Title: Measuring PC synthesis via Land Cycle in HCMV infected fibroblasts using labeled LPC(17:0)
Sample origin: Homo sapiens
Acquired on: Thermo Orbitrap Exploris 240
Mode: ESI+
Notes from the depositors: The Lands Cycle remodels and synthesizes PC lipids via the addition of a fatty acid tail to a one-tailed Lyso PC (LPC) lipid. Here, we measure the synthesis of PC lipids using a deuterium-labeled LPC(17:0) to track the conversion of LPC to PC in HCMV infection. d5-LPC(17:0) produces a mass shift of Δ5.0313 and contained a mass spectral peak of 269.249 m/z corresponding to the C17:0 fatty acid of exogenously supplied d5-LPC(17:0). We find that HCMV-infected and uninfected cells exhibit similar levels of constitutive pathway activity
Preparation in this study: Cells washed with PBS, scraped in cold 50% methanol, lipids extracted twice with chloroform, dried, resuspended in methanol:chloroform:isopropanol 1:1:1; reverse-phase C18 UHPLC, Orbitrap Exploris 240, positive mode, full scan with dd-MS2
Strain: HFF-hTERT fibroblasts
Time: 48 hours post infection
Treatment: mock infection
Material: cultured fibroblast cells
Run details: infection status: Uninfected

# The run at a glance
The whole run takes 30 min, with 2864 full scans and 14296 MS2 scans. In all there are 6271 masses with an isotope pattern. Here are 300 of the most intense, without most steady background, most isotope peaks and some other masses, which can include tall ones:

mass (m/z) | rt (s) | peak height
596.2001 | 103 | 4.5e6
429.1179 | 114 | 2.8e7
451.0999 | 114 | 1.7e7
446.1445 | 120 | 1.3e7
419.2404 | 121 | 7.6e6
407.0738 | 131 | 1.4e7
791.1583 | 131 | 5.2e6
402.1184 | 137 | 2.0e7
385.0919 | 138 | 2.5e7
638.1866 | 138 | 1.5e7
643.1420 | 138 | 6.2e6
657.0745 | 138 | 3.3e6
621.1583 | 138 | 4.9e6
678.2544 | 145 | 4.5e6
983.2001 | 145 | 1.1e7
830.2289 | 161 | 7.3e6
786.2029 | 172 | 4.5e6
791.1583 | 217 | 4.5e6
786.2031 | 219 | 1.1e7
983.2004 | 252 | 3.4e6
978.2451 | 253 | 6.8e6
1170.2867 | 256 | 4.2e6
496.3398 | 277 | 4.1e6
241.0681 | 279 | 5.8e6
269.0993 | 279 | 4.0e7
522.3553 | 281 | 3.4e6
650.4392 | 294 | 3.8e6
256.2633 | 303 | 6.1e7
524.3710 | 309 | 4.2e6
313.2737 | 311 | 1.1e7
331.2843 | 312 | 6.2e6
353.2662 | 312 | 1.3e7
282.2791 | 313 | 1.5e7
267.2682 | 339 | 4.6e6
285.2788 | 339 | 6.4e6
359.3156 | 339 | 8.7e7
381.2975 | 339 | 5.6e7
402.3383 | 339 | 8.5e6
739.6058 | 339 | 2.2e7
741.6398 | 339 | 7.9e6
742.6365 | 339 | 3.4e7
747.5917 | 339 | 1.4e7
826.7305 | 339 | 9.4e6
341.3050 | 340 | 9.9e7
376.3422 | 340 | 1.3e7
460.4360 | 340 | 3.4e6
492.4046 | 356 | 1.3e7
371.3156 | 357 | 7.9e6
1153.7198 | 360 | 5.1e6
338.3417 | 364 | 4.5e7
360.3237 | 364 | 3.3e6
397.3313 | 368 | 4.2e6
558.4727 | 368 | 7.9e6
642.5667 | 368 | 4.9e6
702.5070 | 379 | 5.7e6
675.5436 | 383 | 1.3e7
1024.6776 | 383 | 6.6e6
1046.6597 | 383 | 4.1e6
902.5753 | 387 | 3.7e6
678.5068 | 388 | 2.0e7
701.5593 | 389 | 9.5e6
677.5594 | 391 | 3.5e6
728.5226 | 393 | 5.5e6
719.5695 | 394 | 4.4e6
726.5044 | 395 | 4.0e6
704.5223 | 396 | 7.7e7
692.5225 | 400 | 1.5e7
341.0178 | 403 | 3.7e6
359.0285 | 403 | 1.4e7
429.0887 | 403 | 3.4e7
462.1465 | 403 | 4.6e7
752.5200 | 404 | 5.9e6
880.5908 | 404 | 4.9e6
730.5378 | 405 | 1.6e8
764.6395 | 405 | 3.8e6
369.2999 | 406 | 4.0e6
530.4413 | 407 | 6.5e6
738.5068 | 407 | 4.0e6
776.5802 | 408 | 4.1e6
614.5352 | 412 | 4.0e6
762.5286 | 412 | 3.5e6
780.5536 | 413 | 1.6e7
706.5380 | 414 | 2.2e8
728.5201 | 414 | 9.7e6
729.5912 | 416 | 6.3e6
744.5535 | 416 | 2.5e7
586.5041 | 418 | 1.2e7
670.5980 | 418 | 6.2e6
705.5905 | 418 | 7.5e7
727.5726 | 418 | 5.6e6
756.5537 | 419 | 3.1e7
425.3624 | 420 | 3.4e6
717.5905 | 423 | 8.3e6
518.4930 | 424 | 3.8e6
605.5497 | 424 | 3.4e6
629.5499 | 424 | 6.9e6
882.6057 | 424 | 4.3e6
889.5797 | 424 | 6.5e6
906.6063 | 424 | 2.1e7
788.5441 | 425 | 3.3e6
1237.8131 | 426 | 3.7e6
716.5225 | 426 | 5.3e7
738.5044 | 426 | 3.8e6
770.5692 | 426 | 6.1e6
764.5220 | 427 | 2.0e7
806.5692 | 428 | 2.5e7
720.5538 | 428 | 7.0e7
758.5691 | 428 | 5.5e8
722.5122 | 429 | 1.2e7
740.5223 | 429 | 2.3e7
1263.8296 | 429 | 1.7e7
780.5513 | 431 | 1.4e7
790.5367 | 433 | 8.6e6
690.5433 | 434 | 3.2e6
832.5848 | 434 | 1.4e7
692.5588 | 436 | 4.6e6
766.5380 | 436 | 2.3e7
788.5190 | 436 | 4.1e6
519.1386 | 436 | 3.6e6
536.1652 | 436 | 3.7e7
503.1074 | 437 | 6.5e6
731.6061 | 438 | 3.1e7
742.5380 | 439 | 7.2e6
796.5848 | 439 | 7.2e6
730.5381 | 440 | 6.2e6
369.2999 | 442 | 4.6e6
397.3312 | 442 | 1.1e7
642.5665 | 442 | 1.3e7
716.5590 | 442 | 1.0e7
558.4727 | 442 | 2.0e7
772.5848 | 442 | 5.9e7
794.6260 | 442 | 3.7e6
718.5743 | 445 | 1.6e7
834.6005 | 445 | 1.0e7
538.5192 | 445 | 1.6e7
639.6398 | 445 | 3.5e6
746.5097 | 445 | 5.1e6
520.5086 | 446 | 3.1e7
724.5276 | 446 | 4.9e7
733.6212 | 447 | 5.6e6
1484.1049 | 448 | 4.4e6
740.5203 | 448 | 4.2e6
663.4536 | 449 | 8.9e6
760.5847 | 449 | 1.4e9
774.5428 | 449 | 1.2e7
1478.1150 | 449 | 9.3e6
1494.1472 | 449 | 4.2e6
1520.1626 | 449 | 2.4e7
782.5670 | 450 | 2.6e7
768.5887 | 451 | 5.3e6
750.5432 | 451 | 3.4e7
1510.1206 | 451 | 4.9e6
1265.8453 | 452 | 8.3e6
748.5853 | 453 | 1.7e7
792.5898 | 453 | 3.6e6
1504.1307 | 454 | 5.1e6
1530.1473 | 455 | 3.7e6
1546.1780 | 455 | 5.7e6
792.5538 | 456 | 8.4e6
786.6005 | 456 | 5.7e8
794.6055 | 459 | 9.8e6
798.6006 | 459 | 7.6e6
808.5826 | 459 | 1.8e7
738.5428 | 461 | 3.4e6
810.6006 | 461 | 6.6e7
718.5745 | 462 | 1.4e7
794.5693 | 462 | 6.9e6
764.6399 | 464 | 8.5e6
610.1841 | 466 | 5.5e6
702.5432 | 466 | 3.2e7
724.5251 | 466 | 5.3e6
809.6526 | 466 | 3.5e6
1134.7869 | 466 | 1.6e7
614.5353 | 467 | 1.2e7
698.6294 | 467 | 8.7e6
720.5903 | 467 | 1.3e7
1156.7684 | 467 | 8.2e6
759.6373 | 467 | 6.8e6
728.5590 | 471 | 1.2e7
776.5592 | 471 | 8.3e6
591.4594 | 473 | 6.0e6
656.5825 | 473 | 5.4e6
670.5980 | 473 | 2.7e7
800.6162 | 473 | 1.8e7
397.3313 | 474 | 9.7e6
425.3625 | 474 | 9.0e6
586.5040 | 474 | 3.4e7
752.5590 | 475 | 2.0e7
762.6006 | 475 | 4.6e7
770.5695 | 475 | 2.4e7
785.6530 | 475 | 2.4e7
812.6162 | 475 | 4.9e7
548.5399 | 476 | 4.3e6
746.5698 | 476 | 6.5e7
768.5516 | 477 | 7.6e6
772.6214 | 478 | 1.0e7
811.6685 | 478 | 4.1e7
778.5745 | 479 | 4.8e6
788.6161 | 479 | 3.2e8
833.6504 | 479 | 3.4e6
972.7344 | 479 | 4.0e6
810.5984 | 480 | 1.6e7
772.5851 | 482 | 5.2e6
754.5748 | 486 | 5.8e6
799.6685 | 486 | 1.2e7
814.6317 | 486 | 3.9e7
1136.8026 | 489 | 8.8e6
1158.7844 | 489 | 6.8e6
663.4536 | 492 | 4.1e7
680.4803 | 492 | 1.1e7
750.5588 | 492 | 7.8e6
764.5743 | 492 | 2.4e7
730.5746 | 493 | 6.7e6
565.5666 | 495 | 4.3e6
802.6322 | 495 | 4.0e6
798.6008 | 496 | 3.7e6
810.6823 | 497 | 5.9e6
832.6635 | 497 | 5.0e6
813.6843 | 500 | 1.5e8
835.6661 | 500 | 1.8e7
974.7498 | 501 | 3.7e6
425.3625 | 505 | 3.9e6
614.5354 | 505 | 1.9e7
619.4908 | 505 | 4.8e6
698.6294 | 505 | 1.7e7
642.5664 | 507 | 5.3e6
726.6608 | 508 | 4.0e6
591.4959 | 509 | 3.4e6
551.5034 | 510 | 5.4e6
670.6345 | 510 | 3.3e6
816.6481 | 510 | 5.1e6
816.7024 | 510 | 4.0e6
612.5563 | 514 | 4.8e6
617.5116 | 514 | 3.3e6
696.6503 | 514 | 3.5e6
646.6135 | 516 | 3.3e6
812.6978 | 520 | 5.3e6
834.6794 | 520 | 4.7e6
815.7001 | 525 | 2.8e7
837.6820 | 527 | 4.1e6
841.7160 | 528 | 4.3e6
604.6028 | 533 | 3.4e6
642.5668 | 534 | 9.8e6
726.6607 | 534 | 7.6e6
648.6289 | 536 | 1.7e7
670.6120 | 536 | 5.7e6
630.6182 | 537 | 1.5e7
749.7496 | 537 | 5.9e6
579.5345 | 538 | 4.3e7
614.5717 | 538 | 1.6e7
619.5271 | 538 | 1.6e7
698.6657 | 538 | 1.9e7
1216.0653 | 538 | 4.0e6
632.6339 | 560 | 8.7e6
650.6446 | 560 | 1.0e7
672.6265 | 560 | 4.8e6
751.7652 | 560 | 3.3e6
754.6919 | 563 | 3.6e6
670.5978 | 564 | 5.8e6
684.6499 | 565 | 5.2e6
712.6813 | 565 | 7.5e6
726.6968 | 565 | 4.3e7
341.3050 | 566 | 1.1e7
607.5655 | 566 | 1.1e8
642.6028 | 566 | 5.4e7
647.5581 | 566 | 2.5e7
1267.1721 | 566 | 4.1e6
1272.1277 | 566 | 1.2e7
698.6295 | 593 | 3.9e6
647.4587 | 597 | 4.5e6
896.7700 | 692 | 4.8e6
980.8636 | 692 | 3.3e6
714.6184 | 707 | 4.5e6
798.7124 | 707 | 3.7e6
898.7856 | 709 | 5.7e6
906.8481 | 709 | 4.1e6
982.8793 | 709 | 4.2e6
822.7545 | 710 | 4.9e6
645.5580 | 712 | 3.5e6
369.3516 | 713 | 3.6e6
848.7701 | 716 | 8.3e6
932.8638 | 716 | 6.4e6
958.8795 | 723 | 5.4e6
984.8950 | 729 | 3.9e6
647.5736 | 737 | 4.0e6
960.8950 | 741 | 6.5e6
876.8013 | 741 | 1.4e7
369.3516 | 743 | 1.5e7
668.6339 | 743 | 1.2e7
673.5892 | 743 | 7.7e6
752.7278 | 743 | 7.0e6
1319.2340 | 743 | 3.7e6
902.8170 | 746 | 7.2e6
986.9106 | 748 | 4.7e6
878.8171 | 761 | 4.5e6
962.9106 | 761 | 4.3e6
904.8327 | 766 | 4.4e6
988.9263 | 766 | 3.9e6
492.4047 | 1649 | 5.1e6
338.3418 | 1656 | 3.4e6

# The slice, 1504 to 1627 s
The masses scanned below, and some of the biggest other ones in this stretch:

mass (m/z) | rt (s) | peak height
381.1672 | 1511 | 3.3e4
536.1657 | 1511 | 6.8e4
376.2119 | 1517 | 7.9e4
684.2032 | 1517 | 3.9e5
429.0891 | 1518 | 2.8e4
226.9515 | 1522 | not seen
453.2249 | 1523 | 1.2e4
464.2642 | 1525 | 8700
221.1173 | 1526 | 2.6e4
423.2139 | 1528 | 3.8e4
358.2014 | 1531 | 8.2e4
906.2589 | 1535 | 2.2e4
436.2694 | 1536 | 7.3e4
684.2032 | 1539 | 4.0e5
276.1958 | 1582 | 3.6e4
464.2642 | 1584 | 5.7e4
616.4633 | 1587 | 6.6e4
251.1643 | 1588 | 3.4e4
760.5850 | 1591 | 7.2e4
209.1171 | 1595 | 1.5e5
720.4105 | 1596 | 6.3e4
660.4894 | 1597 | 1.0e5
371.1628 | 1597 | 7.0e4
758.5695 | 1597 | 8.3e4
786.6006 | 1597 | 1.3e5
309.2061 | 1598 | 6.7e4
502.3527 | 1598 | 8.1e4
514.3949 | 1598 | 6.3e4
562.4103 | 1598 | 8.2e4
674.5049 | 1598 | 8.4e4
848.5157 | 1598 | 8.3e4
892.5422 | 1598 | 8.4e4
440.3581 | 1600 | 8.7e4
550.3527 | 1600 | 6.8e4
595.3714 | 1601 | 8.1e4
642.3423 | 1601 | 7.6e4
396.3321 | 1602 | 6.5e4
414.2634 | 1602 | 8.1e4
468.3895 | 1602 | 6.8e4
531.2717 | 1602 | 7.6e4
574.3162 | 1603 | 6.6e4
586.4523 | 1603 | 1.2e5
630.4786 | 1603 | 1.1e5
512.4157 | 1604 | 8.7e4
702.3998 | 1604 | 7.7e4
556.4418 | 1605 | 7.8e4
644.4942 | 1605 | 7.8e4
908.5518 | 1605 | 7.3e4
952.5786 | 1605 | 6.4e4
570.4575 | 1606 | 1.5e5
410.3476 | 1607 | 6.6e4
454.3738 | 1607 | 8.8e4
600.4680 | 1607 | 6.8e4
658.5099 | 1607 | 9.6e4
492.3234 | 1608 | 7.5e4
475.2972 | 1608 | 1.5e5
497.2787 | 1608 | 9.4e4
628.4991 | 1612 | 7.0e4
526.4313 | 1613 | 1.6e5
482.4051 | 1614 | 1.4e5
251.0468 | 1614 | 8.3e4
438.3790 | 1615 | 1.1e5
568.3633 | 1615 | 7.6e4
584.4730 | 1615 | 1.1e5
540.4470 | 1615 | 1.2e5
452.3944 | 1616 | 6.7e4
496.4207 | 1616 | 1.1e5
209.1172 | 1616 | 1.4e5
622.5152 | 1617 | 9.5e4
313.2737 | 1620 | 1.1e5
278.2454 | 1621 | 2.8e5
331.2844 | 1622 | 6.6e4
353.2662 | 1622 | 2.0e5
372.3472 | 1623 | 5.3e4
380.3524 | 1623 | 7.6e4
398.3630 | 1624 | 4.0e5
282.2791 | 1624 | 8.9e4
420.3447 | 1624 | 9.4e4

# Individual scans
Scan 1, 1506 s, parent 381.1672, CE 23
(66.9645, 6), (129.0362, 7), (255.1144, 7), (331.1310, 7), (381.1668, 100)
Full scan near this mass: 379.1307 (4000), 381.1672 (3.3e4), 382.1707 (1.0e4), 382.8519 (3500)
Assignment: Composition C21H26NaO5+; not identified further. (p = 0.95).
Structure candidates for C21H26O5 [M+Na]+, most likely first:
  prednisone, CC12C=CC(=O)C=C1CCC1C2C(=O)CC2(C)C1CCC2(O)C(=O)CO, p=0.14
  something else, p=0.86

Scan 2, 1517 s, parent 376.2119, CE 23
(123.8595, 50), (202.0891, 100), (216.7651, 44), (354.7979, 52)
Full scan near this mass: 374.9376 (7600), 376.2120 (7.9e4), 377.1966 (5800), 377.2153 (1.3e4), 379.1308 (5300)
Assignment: Ion formula probably C21H30NO5+. This ion alone may not settle the call. Some main peaks are unassigned, so the spectrum may be mixed.

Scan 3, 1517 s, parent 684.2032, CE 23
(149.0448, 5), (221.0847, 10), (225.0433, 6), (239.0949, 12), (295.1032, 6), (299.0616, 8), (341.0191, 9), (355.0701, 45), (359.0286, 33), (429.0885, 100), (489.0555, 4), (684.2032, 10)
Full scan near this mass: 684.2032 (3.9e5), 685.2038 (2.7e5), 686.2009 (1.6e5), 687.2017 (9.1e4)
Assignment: Reads as siloxane background ion. (p = 0.95)

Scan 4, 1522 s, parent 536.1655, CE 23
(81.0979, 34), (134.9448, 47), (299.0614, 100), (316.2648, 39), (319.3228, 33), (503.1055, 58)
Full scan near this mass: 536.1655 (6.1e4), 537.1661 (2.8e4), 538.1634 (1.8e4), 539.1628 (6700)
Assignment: Reads as siloxane background ion. A better scan would help confirm this. (p = 0.93)

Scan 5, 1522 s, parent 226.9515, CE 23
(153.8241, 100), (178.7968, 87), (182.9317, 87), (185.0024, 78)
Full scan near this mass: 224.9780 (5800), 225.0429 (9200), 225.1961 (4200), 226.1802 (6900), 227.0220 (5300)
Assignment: Reads as salt cluster ion. (p = 0.65)

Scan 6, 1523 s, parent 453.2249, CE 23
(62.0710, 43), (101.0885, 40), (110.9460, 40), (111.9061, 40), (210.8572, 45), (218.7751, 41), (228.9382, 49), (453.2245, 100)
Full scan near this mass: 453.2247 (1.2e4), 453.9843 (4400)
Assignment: Ion formula probably C25H34NaO6+. A better scan would help confirm this. Some main peaks are unassigned, so the spectrum may be mixed.

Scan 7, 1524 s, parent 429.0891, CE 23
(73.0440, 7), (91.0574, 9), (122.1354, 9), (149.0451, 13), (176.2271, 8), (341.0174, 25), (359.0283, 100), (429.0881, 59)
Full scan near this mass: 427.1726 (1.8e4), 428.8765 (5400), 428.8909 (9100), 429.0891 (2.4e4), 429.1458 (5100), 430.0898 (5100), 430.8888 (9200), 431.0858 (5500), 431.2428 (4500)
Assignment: Reads as siloxane background ion. (p = 0.95)

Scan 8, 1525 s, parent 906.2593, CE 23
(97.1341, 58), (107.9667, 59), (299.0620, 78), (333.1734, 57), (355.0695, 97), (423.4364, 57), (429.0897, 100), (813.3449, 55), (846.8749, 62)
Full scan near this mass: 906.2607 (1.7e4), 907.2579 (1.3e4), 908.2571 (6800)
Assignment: Reads as siloxane background ion. A better scan would help confirm this. (p = 0.93)

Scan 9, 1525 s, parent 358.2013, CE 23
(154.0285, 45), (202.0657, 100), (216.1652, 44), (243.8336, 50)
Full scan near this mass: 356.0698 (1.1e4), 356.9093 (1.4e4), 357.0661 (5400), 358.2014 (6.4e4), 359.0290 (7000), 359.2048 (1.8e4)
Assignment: Ion formula probably C21H28NO4+. Some main peaks are unassigned, so the spectrum may be mixed.

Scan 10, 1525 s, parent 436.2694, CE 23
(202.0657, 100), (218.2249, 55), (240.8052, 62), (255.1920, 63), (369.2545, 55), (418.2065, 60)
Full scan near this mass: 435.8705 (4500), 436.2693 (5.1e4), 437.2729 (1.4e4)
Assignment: Ion formula probably C24H38NO6+. Some main peaks are unassigned, so the spectrum may be mixed.

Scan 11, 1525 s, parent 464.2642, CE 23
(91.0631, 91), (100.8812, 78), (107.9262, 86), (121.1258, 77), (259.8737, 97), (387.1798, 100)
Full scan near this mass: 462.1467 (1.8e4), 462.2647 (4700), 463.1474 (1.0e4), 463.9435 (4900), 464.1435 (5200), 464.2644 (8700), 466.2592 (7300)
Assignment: Ion formula probably C25H38NO7+. Some main peaks are unassigned, so the spectrum may be mixed. The spectrum may be mixed.

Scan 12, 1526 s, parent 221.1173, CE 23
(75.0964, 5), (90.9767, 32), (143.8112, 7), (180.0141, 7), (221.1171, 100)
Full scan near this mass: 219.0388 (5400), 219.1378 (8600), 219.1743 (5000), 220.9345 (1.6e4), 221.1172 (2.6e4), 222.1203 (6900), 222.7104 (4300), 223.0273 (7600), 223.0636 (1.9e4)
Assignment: Ion formula probably C13H17O3+.

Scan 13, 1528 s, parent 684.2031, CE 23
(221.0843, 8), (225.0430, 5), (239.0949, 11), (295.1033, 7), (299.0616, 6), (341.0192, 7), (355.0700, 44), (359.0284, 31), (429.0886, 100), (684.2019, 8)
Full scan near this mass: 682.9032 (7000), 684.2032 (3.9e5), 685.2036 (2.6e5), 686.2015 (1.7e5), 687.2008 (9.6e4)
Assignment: Reads as siloxane background ion. (p = 0.95)

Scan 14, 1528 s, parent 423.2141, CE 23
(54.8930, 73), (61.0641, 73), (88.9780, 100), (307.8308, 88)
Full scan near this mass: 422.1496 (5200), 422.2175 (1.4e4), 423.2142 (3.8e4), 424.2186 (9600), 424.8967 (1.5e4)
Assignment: Ion formula probably C19H36O8P+. (p = 0.60).
Annotated peaks:
  61.0641 C3H9O+

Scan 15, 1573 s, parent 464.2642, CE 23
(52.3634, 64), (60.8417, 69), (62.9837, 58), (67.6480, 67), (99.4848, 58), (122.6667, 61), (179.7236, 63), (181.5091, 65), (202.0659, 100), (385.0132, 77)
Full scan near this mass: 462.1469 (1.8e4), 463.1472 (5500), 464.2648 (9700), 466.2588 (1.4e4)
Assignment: Ion formula probably C25H38NO7+. Some main peaks are unassigned, so the spectrum may be mixed.

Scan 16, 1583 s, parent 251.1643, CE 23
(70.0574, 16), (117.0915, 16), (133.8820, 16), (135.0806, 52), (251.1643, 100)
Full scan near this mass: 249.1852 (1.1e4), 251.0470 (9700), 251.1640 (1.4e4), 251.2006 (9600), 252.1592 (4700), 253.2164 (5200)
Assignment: Composition C15H23O3+; not identified further. (p = 0.99).
Annotated peaks:
  117.0915 C6H13O2+
  135.0806 C9H11O+
  251.1643 C15H23O3+ (precursor)

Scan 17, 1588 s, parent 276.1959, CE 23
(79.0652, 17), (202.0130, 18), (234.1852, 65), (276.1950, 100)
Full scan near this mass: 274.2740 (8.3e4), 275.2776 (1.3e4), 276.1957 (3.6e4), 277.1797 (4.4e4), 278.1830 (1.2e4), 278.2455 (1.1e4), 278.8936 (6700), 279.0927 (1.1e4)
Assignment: Composition C17H26NO2+; not identified further. (p = 0.93).
Annotated peaks:
  234.1852 C15H24NO+ loss of C2H2O
  276.1950 C17H26NO2+ (precursor)
Structure candidates for C17H25NO2 [M+H]+, most likely first:
  [3-[1-(1-methylpyrrolidin-3-yl)butyl]phenyl] acetate, CCCC(c1cccc(OC(C)=O)c1)C1CCN(C)C1, p=0.10
  N-(4-acetylphenyl)nonanamide, CCCCCCCCC(=O)Nc1ccc(C(C)=O)cc1, p=0.03
  something else, p=0.87

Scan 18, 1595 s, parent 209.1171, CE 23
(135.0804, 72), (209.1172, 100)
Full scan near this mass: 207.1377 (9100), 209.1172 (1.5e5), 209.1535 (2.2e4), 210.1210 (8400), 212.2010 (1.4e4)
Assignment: Composition C12H17O3+; not identified further. (p = 0.95).
Annotated peaks:
  135.0804 C9H11O+ loss of C3H6O2
  209.1172 C12H17O3+ (precursor)

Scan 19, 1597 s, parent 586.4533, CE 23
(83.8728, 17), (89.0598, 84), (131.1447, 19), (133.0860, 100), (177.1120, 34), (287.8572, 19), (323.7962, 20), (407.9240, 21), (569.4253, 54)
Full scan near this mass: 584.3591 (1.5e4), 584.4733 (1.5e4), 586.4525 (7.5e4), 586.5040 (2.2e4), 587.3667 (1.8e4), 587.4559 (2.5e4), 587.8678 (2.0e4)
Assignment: Ion C29H64NO10+, likely [M+NH4]+ of C29H60O10; structure open. (p = 0.93). Class: Organooxygen compounds.
Annotated peaks:
  89.0598 C4H9O2+
  133.0860 C6H13O3+
  177.1120 C8H17O4+
  569.4253 C29H61O10+ loss of NH3
Structure candidates for C29H60O10 [M+NH4]+, most likely first:
  CCCCCCCCCCCOCCOCCOCCOCCOCCOCCOCCOCCOCCO, p=0.45
  something else, p=0.55

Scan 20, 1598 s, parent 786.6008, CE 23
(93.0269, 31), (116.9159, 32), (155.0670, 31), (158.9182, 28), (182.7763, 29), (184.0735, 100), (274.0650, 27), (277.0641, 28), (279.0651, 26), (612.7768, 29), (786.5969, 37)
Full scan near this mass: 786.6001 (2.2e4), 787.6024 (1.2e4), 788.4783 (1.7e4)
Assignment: PC 36:2, C44H84NO8P, [M+H]+; phosphatidylcholine by its class-specific fragments. Only the total of carbons and double bonds is known.
Annotated peaks:
  184.0735 C5H15NO4P+
  786.5969 C44H85NO8P+ (precursor)

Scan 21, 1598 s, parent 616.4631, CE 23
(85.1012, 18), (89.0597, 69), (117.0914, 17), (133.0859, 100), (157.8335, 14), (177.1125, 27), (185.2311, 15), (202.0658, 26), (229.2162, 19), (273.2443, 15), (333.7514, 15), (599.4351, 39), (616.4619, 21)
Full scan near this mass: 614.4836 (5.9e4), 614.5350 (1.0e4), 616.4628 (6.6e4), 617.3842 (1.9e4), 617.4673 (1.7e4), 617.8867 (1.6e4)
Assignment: Ion C30H66NO11+, likely [M+NH4]+ of C30H62O11; structure open. (p = 0.95). Class: Organooxygen compounds.
Annotated peaks:
  85.1012 C6H13+
  89.0597 C4H9O2+
  117.0914 C6H13O2+
  133.0859 C6H13O3+
  177.1125 C8H17O4+
  229.2162 C14H29O2+
  273.2443 C19H31N+•
  599.4351 C30H63O11+ loss of NH3
  616.4619 C30H66NO11+ (precursor)
Structure candidates for C30H62O11 [M+NH4]+, most likely first:
  CCCCCCCCCCOCCOCCOCCOCCOCCOCCOCCOCCOCCOCCO, p=0.51
  something else, p=0.49

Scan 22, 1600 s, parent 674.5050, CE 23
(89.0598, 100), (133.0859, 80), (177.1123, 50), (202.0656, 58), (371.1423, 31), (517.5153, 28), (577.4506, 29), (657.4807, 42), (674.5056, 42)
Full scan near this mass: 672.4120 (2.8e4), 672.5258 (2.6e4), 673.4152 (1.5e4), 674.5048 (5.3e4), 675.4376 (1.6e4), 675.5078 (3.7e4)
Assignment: Ion C33H72NO12+, likely [M+NH4]+ of C33H68O12; structure open. (p = 0.92). Class: Organooxygen compounds.
Annotated peaks:
  89.0598 C4H9O2+
  133.0859 C6H13O3+
  177.1123 C8H17O4+
  674.5056 C33H72NO12+ (precursor)
Structure candidates for C33H68O12 [M+NH4]+, most likely first:
  CCCCCCCCCCCOCCOCCOCCOCCOCCOCCOCCOCCOCCOCCOCCO, p=0.51
  something else, p=0.49

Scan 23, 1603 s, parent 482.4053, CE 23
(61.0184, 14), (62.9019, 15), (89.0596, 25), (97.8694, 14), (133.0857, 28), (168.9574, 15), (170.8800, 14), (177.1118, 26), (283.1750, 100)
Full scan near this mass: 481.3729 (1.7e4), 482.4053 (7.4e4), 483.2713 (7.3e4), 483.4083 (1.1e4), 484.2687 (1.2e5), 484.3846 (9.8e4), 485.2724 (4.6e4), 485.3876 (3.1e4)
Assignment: Ion C25H56NO7+, likely [M+NH4]+ of C25H52O7; structure open. (p = 0.94). Class: Organooxygen compounds.
Annotated peaks:
  283.1750 C12H27O7+
Structure candidates for C25H52O7 [M+NH4]+, most likely first:
  CCCCCCCCCCCCCOCCOCCOCCOCCOCCOCCO, p=0.50
  something else, p=0.50

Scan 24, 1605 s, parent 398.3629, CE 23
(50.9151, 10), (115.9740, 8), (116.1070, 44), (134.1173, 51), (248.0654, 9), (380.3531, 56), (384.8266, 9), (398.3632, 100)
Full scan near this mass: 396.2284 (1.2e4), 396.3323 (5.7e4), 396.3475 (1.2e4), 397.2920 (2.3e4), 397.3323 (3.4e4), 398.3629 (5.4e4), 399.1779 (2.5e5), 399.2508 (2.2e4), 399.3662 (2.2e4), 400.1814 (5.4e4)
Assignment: Ion C24H48NO3+, likely [M+H]+ of C24H47NO3; structure open. (p = 0.87). Class: Fatty Acyls.
Annotated peaks:
  116.1070 C6H14NO+
  134.1173 C6H16NO2+
  380.3531 C24H46NO2+ loss of H2O
  398.3632 C24H48NO3+ (precursor)

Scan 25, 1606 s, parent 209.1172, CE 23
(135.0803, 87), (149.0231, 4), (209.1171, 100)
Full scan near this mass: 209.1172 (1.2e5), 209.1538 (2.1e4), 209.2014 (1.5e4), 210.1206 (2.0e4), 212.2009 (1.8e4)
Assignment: Composition C12H17O3+; not identified further. (p = 0.99).
Annotated peaks:
  135.0803 C9H11O+ loss of C3H6O2
  209.1171 C12H17O3+ (precursor)
Structure candidates for C12H16O3 [M+H]+, most likely first:
  ethyl 2-(4-methoxyphenyl)propanoate, CCOC(=O)C(C)c1ccc(OC)cc1, p=0.10
  something else, p=0.90

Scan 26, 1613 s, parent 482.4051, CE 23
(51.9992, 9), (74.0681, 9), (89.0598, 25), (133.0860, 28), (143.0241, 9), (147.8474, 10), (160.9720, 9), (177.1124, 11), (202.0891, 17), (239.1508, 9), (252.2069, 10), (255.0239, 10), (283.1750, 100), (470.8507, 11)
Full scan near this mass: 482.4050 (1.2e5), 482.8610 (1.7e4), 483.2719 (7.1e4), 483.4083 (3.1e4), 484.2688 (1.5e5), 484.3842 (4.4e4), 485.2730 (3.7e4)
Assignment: Ion C25H56NO7+, likely [M+NH4]+ of C25H52O7; structure open. (p = 0.91). Class: Organooxygen compounds.
Annotated peaks:
  283.1750 C12H27O7+
Structure candidates for C25H52O7 [M+NH4]+, most likely first:
  CCCCCCCCCCCCCOCCOCCOCCOCCOCCOCCO, p=0.50
  something else, p=0.50

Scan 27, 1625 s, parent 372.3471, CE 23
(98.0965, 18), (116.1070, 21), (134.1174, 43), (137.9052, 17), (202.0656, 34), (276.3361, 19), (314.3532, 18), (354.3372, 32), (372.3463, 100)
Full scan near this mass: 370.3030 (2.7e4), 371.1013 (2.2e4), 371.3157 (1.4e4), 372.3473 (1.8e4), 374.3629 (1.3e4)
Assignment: Ion C22H46NO3+, likely [M+H]+ of C22H45NO3; structure open. (p = 0.93).
Annotated peaks:
  98.0965 C6H12N+
  116.1070 C6H14NO+
  134.1174 C6H16NO2+
  354.3372 C22H44NO2+ loss of H2O
  372.3463 C22H46NO3+ (precursor)
Structure candidates for C22H45NO3 [M+H]+, most likely first:
  N,N-bis(2-hydroxypropyl)hexadecanamide, CCCCCCCCCCCCCCCC(=O)N(CC(C)O)CC(C)O, p=0.47
  something else, p=0.53

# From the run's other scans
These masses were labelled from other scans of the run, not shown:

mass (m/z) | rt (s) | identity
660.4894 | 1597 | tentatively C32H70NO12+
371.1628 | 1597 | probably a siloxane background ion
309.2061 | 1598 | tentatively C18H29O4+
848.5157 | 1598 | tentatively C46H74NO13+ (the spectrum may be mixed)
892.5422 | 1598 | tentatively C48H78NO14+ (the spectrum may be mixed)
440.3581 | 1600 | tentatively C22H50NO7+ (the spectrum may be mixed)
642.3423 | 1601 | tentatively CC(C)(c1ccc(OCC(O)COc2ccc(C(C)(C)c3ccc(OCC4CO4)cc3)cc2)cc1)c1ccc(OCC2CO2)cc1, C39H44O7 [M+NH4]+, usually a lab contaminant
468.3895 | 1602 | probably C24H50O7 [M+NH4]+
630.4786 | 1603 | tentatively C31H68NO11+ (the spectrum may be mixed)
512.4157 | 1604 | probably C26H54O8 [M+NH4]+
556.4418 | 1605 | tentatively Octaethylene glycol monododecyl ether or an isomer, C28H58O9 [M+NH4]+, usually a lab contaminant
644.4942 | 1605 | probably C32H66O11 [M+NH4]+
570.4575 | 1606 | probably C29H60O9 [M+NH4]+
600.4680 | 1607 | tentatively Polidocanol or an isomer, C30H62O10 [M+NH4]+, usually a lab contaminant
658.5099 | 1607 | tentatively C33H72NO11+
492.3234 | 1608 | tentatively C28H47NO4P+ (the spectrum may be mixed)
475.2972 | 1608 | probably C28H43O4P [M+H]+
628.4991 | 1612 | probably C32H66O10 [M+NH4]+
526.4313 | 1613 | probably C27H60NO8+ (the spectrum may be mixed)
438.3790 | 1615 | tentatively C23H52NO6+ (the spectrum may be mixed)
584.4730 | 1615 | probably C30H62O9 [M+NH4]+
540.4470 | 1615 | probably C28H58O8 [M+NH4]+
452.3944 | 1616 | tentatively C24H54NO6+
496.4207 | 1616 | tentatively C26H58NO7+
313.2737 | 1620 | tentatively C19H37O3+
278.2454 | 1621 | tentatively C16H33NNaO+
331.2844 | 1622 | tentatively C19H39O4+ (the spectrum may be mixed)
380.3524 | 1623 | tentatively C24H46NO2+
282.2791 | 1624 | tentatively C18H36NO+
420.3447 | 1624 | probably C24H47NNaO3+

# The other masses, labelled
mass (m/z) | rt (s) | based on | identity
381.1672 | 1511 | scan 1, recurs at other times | C21H26NaO5+ (perhaps background, or a peak's tail)
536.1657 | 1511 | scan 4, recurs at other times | probably a siloxane background ion (perhaps background, or a peak's tail)
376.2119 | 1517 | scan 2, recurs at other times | tentatively C21H30NO5+ (the spectrum may be mixed) (perhaps background, or a peak's tail)
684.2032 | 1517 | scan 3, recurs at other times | probably a siloxane background ion (perhaps background, or a peak's tail)
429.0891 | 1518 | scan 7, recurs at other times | probably a siloxane background ion (perhaps background, or a peak's tail)
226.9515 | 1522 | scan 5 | probably a salt cluster ion (not in the survey scan, so doubtful)
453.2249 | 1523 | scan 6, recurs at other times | tentatively C25H34NaO6+ (the spectrum may be mixed) (perhaps background, or a peak's tail)
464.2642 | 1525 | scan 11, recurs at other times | tentatively C25H38NO7+ (the spectrum may be mixed) (perhaps background, or a peak's tail)
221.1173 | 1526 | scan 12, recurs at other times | tentatively C13H17O3+ (perhaps background, or a peak's tail)
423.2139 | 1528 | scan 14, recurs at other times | tentatively C19H36O8P+ (perhaps background, or a peak's tail)
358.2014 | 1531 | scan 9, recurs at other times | tentatively C21H28NO4+ (the spectrum may be mixed) (perhaps background, or a peak's tail)
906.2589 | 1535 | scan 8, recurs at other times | probably a siloxane background ion (perhaps background, or a peak's tail)
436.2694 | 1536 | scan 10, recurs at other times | tentatively C24H38NO6+ (the spectrum may be mixed) (perhaps background, or a peak's tail)
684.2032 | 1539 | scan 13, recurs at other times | probably a siloxane background ion (perhaps background, or a peak's tail)
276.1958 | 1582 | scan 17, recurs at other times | C17H26NO2+ (perhaps background, or a peak's tail)
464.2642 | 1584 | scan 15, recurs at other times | tentatively C25H38NO7+ (the spectrum may be mixed) (perhaps background, or a peak's tail)
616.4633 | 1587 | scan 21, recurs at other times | probably C30H62O11 [M+NH4]+ (perhaps background, or a peak's tail)
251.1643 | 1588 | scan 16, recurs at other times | C15H23O3+ (perhaps background, or a peak's tail)
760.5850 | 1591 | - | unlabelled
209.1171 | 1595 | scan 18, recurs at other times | C12H17O3+ (perhaps background, or a peak's tail)
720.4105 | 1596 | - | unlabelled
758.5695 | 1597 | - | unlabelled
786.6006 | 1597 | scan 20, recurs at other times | PC 36:2, C44H84NO8P [M+H]+ (perhaps background, or a peak's tail)
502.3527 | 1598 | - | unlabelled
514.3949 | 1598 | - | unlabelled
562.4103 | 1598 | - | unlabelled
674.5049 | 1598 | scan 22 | probably C33H68O12 [M+NH4]+
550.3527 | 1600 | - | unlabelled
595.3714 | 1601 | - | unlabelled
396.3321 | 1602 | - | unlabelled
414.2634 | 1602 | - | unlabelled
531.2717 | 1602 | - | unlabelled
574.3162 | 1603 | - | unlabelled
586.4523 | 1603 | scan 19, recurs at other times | probably C29H60O10 [M+NH4]+ (perhaps background, or a peak's tail)
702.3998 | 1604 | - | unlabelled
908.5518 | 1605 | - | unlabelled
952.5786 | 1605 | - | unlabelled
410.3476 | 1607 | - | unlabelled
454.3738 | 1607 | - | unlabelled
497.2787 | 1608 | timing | probably [M+Na]+ of the molecule that gives 475.2972 (C28H43O4P)
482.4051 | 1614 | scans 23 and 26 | probably C25H52O7 [M+NH4]+
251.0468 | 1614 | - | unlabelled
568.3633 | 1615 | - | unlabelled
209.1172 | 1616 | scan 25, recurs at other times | C12H17O3+ (perhaps background, or a peak's tail)
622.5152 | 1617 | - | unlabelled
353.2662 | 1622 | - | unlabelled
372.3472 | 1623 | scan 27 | probably C22H45NO3 [M+H]+
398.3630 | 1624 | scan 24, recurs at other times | probably C24H47NO3 [M+H]+ (perhaps background, or a peak's tail)

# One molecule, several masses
- At 1608 s, 2 masses probably come from one molecule, C28H43O4P: 475.2972 [M+H]+ and 497.2787 [M+Na]+.